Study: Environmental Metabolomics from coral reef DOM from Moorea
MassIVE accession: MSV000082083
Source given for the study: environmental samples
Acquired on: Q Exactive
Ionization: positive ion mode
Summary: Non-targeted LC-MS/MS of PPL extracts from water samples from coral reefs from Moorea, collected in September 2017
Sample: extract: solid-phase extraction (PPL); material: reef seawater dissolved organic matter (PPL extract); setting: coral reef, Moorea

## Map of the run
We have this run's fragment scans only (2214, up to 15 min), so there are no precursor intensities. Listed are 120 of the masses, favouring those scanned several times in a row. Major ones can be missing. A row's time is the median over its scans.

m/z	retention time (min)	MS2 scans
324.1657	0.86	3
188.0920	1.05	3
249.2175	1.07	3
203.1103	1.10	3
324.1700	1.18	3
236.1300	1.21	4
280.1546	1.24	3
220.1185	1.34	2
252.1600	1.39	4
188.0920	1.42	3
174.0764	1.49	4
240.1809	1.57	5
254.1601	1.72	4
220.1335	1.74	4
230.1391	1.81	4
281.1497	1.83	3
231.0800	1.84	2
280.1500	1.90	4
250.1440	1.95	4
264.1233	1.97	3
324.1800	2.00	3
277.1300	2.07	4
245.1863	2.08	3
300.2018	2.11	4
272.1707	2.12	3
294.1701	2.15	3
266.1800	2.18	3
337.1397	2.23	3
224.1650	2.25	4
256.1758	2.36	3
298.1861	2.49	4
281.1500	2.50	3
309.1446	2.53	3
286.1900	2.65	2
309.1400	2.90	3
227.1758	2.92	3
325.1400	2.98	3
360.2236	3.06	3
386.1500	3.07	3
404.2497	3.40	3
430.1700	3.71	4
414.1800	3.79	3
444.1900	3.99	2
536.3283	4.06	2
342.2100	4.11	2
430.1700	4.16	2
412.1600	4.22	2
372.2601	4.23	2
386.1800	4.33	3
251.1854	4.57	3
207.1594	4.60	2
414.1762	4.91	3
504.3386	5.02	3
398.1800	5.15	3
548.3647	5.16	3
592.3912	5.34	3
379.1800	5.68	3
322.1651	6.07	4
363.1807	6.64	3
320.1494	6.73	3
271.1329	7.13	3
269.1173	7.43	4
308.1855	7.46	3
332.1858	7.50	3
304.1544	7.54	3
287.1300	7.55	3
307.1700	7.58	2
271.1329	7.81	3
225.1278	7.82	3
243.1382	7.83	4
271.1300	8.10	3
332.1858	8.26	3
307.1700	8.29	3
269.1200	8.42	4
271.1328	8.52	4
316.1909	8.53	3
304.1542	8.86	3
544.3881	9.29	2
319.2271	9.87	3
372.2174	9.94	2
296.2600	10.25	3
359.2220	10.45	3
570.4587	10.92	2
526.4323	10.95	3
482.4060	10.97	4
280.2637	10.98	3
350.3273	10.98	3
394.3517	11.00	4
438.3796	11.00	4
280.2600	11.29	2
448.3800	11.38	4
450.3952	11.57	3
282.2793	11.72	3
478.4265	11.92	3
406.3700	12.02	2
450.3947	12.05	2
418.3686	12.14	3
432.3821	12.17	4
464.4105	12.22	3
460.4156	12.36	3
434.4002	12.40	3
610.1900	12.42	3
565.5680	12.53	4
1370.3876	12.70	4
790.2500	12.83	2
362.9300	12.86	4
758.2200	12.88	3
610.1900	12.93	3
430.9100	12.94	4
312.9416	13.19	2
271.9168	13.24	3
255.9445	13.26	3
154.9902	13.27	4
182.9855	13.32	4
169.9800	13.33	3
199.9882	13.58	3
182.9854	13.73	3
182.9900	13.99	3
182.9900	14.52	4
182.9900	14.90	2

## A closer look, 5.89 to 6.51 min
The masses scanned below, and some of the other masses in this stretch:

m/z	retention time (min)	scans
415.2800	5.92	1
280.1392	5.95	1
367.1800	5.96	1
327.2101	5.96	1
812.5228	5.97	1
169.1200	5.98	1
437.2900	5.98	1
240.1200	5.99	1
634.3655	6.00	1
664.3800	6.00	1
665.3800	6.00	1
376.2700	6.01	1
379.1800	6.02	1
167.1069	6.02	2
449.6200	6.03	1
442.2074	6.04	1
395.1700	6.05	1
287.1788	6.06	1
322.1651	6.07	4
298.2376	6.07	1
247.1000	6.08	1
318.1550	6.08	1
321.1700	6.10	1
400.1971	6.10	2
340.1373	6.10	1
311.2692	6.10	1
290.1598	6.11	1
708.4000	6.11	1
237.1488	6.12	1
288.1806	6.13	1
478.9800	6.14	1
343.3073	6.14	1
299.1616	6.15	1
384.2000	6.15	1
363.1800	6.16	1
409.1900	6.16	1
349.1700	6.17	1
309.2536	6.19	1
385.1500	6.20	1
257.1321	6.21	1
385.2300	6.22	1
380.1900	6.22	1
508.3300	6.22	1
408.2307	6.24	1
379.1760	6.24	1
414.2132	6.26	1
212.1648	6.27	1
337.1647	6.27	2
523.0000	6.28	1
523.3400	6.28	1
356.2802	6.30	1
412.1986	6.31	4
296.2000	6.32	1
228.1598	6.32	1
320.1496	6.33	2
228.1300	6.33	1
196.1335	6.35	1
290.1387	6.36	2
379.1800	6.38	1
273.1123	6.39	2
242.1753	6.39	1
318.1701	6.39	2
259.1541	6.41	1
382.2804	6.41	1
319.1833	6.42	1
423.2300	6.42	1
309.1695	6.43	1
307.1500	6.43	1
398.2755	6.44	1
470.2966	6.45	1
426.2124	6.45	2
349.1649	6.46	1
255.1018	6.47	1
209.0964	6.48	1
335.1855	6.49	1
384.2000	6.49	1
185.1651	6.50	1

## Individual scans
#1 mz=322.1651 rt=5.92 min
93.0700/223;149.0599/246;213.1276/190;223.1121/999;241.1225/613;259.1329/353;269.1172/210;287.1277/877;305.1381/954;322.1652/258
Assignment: Composition C17H24NO5+; not identified further.
Annotated peaks: m/z 93.0700 C7H9+; m/z 149.0599 C9H9O2+; m/z 213.1276 C15H17O+; m/z 223.1121 C16H15O+; m/z 241.1225 C16H17O2+; m/z 259.1329 C16H19O3+ loss of CH5NO2; m/z 269.1172 C17H17O3+ loss of 2 H2O + NH3; m/z 287.1277 C17H19O4+ loss of H2O + NH3; m/z 305.1381 C17H21O5+ loss of NH3; m/z 322.1652 C17H24NO5+ precursor

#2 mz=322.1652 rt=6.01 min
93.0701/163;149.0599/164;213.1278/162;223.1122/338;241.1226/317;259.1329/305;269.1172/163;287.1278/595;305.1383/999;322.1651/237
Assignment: Composition C17H24NO5+; not identified further.
Annotated peaks: m/z 93.0701 C7H9+; m/z 149.0599 C9H9O2+; m/z 213.1278 C15H17O+; m/z 223.1122 C16H15O+; m/z 241.1226 C16H17O2+; m/z 259.1329 C16H19O3+ loss of CH5NO2; m/z 269.1172 C17H17O3+ loss of 2 H2O + NH3; m/z 287.1278 C17H19O4+ loss of H2O + NH3; m/z 305.1383 C17H21O5+ loss of NH3; m/z 322.1651 C17H24NO5+ precursor

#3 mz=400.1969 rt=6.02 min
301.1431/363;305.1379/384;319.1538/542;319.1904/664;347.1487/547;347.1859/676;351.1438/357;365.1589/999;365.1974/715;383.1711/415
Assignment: Ion C19H30NO8+, likely [M+NH4]+ of C19H26O8; structure open.
Annotated peaks: m/z 301.1431 C18H21O4+; m/z 305.1379 C17H21O5+; m/z 319.1538 C18H23O5+; m/z 347.1487 C19H23O6+ loss of 2 H2O + NH3; m/z 351.1438 C18H23O7+; m/z 365.1589 C19H25O7+ loss of H2O + NH3; m/z 383.1711 C19H27O8+ loss of NH3

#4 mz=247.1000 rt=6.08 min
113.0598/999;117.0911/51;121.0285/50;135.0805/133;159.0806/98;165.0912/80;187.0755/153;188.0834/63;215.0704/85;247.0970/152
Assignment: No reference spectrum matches. Candidate ion formulas, none certain: C11H19O4S+ 0.32. Low-mass fragments fit 117.0911 C6H13O2+, 113.0598 C6H9O2+.

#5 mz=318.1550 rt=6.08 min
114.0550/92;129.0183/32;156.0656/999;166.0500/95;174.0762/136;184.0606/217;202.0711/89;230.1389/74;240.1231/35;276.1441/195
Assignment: Composition C14H24NO7+; not identified further.
Annotated peaks: m/z 114.0550 C5H8NO2+; m/z 156.0656 C7H10NO3+; m/z 166.0500 C8H8NO3+; m/z 174.0762 C7H12NO4+; m/z 184.0606 C8H10NO4+; m/z 202.0711 C8H12NO5+; m/z 230.1389 C11H20NO4+ loss of C3H4O3; m/z 276.1441 C12H22NO6+ loss of C2H2O

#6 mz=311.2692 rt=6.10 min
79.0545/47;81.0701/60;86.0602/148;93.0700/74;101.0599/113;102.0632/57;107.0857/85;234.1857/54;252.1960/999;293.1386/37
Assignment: Composition C18H35N2O2+; not identified further. A better scan would help confirm this.
Annotated peaks: m/z 79.0545 C6H7+; m/z 81.0701 C6H9+; m/z 86.0602 C4H8NO+; m/z 93.0700 C7H9+; m/z 101.0599 C5H9O2+; m/z 107.0857 C8H11+; m/z 234.1857 C15H24NO+; m/z 252.1960 C15H26NO2+ loss of C3H9N

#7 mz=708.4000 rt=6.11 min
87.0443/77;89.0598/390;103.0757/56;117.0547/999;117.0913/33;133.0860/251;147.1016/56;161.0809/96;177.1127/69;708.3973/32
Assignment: Tentatively COC(=O)COCCOCCOCCOCCOCCOCCOCCOCCOCCOCCOCCOCCOCC(=O)OC or a related isomer (C30H58O17, [M+NH4]+).
Possible structures for C30H58O17 [M+NH4]+ (probability): COC(=O)COCCOCCOCCOCCOCCOCCOCCOCCOCCOCCOCCOCCOCC(=O)OC (0.41); O=C(O)CCOCCOCCOCCOCCOCCOCCOCCOCCOCCOCCOCCOCCOCCC(=O)O (0.30); something else (0.29)
Annotated peaks: m/z 87.0443 C4H7O2+; m/z 89.0598 C4H9O2+; m/z 103.0757 C5H11O2+; m/z 117.0547 C5H9O3+; m/z 133.0860 C6H13O3+; m/z 147.1016 C7H15O3+; m/z 161.0809 C7H13O4+; m/z 177.1127 C8H17O4+; m/z 708.3973 C30H62NO17+ precursor

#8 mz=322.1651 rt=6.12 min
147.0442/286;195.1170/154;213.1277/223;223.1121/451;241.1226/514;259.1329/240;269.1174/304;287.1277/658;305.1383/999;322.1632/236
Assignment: Composition C17H24NO5+; not identified further.
Annotated peaks: m/z 147.0442 C9H7O2+; m/z 195.1170 C15H15+; m/z 213.1277 C15H17O+; m/z 223.1121 C16H15O+; m/z 241.1226 C16H17O2+; m/z 259.1329 C16H19O3+ loss of CH5NO2; m/z 269.1174 C17H17O3+ loss of 2 H2O + NH3; m/z 287.1277 C17H19O4+ loss of H2O + NH3; m/z 305.1383 C17H21O5+ loss of NH3; m/z 322.1632 C17H24NO5+ precursor

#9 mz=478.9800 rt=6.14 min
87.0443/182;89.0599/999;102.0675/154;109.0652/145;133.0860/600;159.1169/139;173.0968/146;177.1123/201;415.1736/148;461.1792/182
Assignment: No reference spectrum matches. Formula: undetermined. Low-mass fragments fit 159.1169 C12H15+, 133.0860 C6H13O3+, 109.0652 C7H9O+, 89.0599 C4H9O2+, 87.0443 C4H7O2+.

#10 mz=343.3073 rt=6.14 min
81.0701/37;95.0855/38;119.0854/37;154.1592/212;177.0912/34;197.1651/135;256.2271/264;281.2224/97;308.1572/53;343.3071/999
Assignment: Tentative composition C21H40N2Na+. This ion alone may not settle the call.

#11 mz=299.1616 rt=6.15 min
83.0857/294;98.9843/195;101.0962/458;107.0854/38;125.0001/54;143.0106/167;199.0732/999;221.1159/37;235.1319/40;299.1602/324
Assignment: [M+H]+ of C12H27O6P; best candidate, uncertain: Bis(2-butoxyethyl) hydrogen phosphate, CCCCOCCOP(=O)(O)OCCOCCCC.
Possible structures for C12H27O6P [M+H]+ (probability): Bis(2-butoxyethyl) hydrogen phosphate, CCCCOCCOP(=O)(O)OCCOCCCC (0.60); something else (0.40)
Annotated peaks: m/z 83.0857 C6H11+; m/z 98.9843 H4O4P+; m/z 101.0962 C6H13O+; m/z 125.0001 C2H6O4P+; m/z 143.0106 C2H8O5P+; m/z 199.0732 C6H16O5P+; m/z 299.1602 C12H28O6P+ precursor

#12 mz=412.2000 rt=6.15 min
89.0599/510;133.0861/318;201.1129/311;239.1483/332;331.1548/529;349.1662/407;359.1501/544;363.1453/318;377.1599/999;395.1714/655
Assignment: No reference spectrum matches. Formula: undetermined. Low-mass fragments fit 133.0861 C6H13O3+, 89.0599 C4H9O2+.

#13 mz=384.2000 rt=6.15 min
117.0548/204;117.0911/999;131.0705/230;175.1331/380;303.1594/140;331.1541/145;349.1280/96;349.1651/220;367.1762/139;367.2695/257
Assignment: Ion C19H30NO7+, likely [M+NH4]+ of C19H26O7; structure open.
Annotated peaks: m/z 117.0548 C5H9O3+; m/z 117.0911 C6H13O2+; m/z 131.0705 C6H11O3+; m/z 175.1331 C9H19O3+; m/z 303.1594 C18H23O4+; m/z 331.1541 C19H23O5+ loss of 2 H2O + NH3; m/z 349.1651 C19H25O6+ loss of H2O + NH3; m/z 367.1762 C19H27O7+ loss of NH3

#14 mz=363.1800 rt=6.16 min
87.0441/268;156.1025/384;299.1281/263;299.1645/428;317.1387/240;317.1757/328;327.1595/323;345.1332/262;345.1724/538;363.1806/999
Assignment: Ion C20H27O6+, likely [M+H]+ of C20H26O6; structure open.
Annotated peaks: m/z 87.0441 C4H7O2+; m/z 299.1281 C18H19O4+; m/z 299.1645 C19H23O3+ loss of CH2O2 + H2O; m/z 317.1387 C18H21O5+ loss of C2H6O; m/z 317.1757 C19H25O4+ loss of CH2O2; m/z 327.1595 C20H23O4+ loss of 2 H2O; m/z 363.1806 C20H27O6+ precursor

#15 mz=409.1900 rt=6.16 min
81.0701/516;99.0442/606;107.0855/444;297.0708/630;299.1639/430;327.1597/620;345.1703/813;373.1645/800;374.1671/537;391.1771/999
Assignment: Probably not a sample metabolite as such: calcium adduct ion, CaC17H36NO5Cl+. A better scan would help confirm this.

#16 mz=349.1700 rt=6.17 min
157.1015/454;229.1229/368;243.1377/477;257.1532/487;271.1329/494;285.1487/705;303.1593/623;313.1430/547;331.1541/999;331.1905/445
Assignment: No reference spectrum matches. Formula: undetermined.

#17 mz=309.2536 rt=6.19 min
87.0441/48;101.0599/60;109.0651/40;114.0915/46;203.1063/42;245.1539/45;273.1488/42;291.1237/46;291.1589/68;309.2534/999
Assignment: Tentative composition C18H33N2O2+. This ion alone may not settle the call.

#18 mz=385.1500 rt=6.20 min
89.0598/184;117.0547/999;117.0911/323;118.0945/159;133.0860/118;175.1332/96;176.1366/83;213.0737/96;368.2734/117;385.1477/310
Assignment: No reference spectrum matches. Formula: undetermined. Low-mass fragments fit 133.0860 C6H13O3+, 117.0911 C6H13O2+, 117.0547 C5H9O3+, 89.0598 C4H9O2+.

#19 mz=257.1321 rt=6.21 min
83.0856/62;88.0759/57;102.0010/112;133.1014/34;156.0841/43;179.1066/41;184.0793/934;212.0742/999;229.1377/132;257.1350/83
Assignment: Ion C12H21N2O2S+, likely [M+H]+ of C12H20N2O2S; structure open.
Annotated peaks: m/z 83.0856 C6H11+; m/z 88.0759 C4H10NO+; m/z 102.0010 C3H4NOS+; m/z 156.0841 C8H14NS+; m/z 179.1066 C11H15O2+ loss of CH6N2S; m/z 184.0793 C9H14NOS+ loss of C3H7NO; m/z 212.0742 C10H14NO2S+ loss of C2H7N; m/z 229.1377 C11H21N2OS+ loss of CO; m/z 257.1350 C12H21N2O2S+ precursor

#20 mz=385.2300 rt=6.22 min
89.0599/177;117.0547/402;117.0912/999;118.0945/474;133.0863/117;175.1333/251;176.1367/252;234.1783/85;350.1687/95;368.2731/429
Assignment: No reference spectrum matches. Formula: undetermined. Low-mass fragments fit 133.0863 C6H13O3+, 117.0912 C6H13O2+, 117.0547 C5H9O3+, 89.0599 C4H9O2+.

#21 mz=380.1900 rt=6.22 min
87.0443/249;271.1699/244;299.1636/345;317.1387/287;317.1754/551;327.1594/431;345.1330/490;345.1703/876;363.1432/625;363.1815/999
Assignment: Composition C16H30NO9+; not identified further. Much of the strong signal is not assigned to this ion.

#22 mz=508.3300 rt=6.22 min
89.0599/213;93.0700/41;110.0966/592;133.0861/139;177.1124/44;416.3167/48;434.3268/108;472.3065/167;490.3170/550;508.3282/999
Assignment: Ion C28H46NO7+, likely [M+H]+ of C28H45NO7; structure open.
Annotated peaks: m/z 93.0700 C7H9+; m/z 110.0966 C7H12N+; m/z 416.3167 C26H42NO3+ loss of C2H4O4; m/z 434.3268 C26H44NO4+ loss of C2H2O3; m/z 472.3065 C28H42NO5+ loss of 2 H2O; m/z 490.3170 C28H44NO6+ loss of H2O; m/z 508.3282 C28H46NO7+ precursor

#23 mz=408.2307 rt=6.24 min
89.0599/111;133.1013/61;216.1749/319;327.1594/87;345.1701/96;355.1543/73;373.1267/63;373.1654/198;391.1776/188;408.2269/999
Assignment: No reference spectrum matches. Formula: undetermined. Low-mass fragments fit 133.1013 C10H13+, 89.0599 C4H9O2+.

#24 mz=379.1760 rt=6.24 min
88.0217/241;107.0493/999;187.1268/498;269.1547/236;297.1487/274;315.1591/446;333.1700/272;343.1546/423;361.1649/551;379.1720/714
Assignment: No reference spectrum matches. Formula: undetermined. Neutral losses: H2O to 361.1649, 2 H2O to 343.1546, CH2O2 to 333.1700, CH2O2 + H2O to 315.1591. Low-mass fragments fit 107.0493 C7H7O+.

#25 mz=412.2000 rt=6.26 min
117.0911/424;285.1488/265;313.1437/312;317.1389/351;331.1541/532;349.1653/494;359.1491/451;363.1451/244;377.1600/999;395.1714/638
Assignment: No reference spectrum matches. Formula: undetermined. Low-mass fragments fit 117.0911 C6H13O2+.

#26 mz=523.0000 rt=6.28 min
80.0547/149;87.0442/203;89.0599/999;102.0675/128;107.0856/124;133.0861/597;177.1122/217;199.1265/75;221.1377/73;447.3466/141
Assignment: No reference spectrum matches. Formula: undetermined. Low-mass fragments fit 133.0861 C6H13O3+, 107.0856 C8H11+, 89.0599 C4H9O2+, 87.0442 C4H7O2+.

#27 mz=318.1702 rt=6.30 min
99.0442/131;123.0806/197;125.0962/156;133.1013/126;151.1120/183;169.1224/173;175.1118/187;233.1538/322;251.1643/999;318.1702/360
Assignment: Composition C18H24NO4+; not identified further.
Annotated peaks: m/z 99.0442 C5H7O2+; m/z 123.0806 C8H11O+; m/z 125.0962 C8H13O+; m/z 133.1013 C10H13+; m/z 151.1120 C10H15O+; m/z 169.1224 C10H17O2+; m/z 175.1118 C12H15O+; m/z 233.1538 C15H21O2+ loss of C3H3NO2; m/z 251.1643 C15H23O3+ loss of C3HNO; m/z 318.1702 C18H24NO4+ precursor

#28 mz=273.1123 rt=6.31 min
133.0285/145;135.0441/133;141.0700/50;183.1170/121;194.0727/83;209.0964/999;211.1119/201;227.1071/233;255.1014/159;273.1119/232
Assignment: Composition C16H17O4+; not identified further.
Annotated peaks: m/z 133.0285 C8H5O2+; m/z 135.0441 C8H7O2+; m/z 141.0700 C11H9+; m/z 183.1170 C14H15+ loss of C2H2O4; m/z 209.0964 C15H13O+ loss of CH2O2 + H2O; m/z 211.1119 C15H15O+ loss of CH2O3; m/z 227.1071 C15H15O2+ loss of CH2O2; m/z 255.1014 C16H15O3+ loss of H2O; m/z 273.1119 C16H17O4+ precursor

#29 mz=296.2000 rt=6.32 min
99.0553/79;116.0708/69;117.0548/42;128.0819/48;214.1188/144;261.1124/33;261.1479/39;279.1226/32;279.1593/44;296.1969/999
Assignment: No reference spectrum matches. Formula: undetermined.

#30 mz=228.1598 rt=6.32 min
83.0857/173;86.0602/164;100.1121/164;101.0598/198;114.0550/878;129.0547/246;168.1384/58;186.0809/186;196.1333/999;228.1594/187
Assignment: Ion C12H22NO3+, likely [M+H]+ of C12H21NO3; structure open.
Possible structures for C12H21NO3 [M+H]+ (probability): COC(=O)CCCC(=O)NC1CCCCC1 (in silico) (0.16); something else (0.84)
Annotated peaks: m/z 83.0857 C6H11+; m/z 86.0602 C4H8NO+; m/z 100.1121 C6H14N+; m/z 101.0598 C5H9O2+; m/z 114.0550 C5H8NO2+; m/z 129.0547 C6H9O3+ loss of C6H13N; m/z 168.1384 C10H18NO+ loss of C2H4O2; m/z 196.1333 C11H18NO2+ loss of CH4O; m/z 228.1594 C12H22NO3+ precursor

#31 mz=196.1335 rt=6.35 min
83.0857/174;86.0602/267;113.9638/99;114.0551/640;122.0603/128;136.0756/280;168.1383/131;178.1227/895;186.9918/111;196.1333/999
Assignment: Composition C11H18NO2+; not identified further. May be an in-source fragment.
Annotated peaks: m/z 83.0857 C6H11+; m/z 86.0602 C4H8NO+; m/z 114.0551 C5H8NO2+ loss of C6H10; m/z 122.0603 C7H8NO+ loss of C4H10O; m/z 136.0756 C8H10NO+ loss of C3H8O; m/z 168.1383 C10H18NO+ loss of CO; m/z 178.1227 C11H16NO+ loss of H2O; m/z 196.1333 C11H18NO2+ precursor

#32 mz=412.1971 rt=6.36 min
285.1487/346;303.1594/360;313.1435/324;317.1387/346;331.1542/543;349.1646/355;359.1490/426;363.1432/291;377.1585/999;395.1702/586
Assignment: Ion C20H30NO8+, likely [M+NH4]+ of C20H26O8; structure open.
Annotated peaks: m/z 285.1487 C18H21O3+; m/z 303.1594 C18H23O4+; m/z 313.1435 C19H21O4+; m/z 317.1387 C18H21O5+; m/z 331.1542 C19H23O5+; m/z 349.1646 C19H25O6+ loss of CH5NO2; m/z 359.1490 C20H23O6+ loss of 2 H2O + NH3; m/z 363.1432 C19H23O7+; m/z 395.1702 C20H27O8+ loss of NH3

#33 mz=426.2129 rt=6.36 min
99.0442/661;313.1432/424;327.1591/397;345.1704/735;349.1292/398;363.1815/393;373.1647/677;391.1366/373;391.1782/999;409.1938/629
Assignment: Ion C21H32NO8+, likely [M+NH4]+ of C21H28O8; structure open.
Annotated peaks: m/z 99.0442 C5H7O2+; m/z 313.1432 C19H21O4+; m/z 327.1591 C20H23O4+; m/z 345.1704 C20H25O5+; m/z 349.1292 C18H21O7+; m/z 363.1815 C20H27O6+ loss of CH5NO2; m/z 373.1647 C21H25O6+ loss of 2 H2O + NH3

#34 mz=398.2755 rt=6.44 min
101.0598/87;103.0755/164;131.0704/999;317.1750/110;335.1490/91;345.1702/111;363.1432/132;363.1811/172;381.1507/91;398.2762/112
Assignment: Ion C18H40NO8+, likely [M+NH4]+ of C18H36O8; structure open.
Possible structures for C18H36O8 [M+NH4]+ (probability): CC(O)COC(C)COC(C)COC(C)COC(C)COC(C)C(=O)O (in silico) (0.13); CC(O)COC(C)COC(C)COC(C)C(=O)OC(C)COC(C)CO (0.04); something else (0.83)
Annotated peaks: m/z 101.0598 C5H9O2+; m/z 103.0755 C5H11O2+; m/z 131.0704 C6H11O3+; m/z 398.2762 C18H40NO8+ precursor

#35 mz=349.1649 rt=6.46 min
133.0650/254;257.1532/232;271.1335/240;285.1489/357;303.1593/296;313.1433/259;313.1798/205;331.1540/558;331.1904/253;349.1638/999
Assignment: Composition C19H25O6+; not identified further.
Annotated peaks: m/z 133.0650 C9H9O+; m/z 257.1532 C17H21O2+ loss of C2H4O4; m/z 271.1335 C17H19O3+ loss of C2H6O3; m/z 285.1489 C18H21O3+ loss of CH2O2 + H2O; m/z 303.1593 C18H23O4+ loss of CH2O2; m/z 313.1433 C19H21O4+ loss of 2 H2O; m/z 331.1540 C19H23O5+ loss of H2O; m/z 349.1638 C19H25O6+ precursor

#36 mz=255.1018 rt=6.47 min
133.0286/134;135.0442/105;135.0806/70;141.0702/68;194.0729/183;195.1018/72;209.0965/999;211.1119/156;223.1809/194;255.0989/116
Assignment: Composition C16H15O3+; not identified further.
Annotated peaks: m/z 133.0286 C8H5O2+; m/z 135.0442 C8H7O2+; m/z 135.0806 C9H11O+; m/z 141.0702 C11H9+; m/z 194.0729 C14H10O+•; m/z 209.0965 C15H13O+ loss of CH2O2; m/z 211.1119 C15H15O+ loss of CO2; m/z 255.0989 C16H15O3+ precursor

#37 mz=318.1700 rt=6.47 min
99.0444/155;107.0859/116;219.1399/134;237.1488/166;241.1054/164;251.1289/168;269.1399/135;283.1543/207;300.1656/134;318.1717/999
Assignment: Tentative composition C18H24NO4+.
Annotated peaks: m/z 99.0444 C5H7O2+; m/z 107.0859 C8H11+; m/z 237.1488 C14H21O3+ loss of C4H3NO; m/z 251.1289 C14H19O4+ loss of C4H5N; m/z 318.1717 C18H24NO4+ precursor

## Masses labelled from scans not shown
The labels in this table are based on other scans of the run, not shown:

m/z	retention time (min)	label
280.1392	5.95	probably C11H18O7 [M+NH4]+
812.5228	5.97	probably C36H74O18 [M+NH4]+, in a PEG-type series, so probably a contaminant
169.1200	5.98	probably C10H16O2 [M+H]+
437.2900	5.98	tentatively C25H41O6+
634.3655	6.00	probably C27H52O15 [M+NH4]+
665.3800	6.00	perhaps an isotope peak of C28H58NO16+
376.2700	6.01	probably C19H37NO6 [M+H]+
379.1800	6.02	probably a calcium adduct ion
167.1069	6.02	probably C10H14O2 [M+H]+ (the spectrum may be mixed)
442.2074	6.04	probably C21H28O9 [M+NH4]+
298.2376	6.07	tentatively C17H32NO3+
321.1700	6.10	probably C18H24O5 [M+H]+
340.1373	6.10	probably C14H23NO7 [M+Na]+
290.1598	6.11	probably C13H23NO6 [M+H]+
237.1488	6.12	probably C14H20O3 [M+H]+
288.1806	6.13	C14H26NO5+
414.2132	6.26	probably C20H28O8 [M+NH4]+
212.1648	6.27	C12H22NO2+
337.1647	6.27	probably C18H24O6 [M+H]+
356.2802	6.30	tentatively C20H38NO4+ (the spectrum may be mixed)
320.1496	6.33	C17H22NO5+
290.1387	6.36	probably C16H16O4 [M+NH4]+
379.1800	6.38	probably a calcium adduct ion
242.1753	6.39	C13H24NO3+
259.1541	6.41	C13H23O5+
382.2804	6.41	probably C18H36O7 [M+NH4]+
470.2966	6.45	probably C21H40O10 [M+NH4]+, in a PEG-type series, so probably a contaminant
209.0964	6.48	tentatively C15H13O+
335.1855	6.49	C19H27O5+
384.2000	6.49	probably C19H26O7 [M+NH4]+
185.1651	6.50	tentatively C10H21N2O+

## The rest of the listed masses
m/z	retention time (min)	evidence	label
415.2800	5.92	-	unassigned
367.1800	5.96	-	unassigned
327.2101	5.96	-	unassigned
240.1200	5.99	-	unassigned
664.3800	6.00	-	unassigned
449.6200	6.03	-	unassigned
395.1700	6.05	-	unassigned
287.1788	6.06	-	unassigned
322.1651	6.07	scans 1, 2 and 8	C17H24NO5+
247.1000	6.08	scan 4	unassigned
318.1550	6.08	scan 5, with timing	probably [M+H]+ of the molecule that gives 340.1373 (C14H23NO7)
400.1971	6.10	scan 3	probably C19H26O8 [M+NH4]+
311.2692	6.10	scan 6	probably C18H35N2O2+
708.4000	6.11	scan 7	tentatively COC(=O)COCCOCCOCCOCCOCCOCCOCCOCCOCCOCCOCCOCCOCC(=O)OC or an isomer, C30H58O17 [M+NH4]+, usually a lab contaminant
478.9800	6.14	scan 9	unassigned
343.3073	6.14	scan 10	tentatively C21H40N2Na+
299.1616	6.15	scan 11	tentatively Bis(2-butoxyethyl) hydrogen phosphate, C12H27O6P [M+H]+, usually a lab contaminant
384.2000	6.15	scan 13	probably C19H26O7 [M+NH4]+
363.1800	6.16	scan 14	probably C20H26O6 [M+H]+
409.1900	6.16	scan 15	probably a calcium adduct ion
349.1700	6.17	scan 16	unassigned
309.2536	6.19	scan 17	tentatively C18H33N2O2+
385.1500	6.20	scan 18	unassigned
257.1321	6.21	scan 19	probably C12H20N2O2S [M+H]+
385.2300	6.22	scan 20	unassigned
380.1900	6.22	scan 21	probably C16H30NO9+ (the spectrum may be mixed)
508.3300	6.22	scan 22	probably C28H45NO7 [M+H]+
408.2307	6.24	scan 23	unassigned
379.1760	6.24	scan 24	unassigned
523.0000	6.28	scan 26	unassigned
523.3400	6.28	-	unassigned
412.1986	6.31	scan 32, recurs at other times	probably C20H26O8 [M+NH4]+ (perhaps background, or a peak's tail)
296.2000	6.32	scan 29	unassigned
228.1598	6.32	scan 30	probably C12H21NO3 [M+H]+
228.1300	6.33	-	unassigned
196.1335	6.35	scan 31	C11H18NO2+
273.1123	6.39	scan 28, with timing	probably [M+H]+ of the molecule that gives 290.1387 (C16H16O4)
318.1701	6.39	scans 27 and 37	C18H24NO4+
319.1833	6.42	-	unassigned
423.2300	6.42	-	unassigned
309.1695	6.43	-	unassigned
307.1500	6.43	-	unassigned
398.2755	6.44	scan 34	probably C18H36O8 [M+NH4]+
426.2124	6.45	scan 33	probably C21H28O8 [M+NH4]+
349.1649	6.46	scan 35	C19H25O6+
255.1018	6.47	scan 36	C16H15O3+

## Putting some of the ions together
- At 6.10 min, 2 masses probably come from one molecule, C14H23NO7: 340.1373 [M+Na]+ and 318.1550 [M+H]+.
- At 6.36 min, 2 masses probably come from one molecule, C16H16O4: 290.1387 [M+NH4]+ and 273.1123 [M+H]+.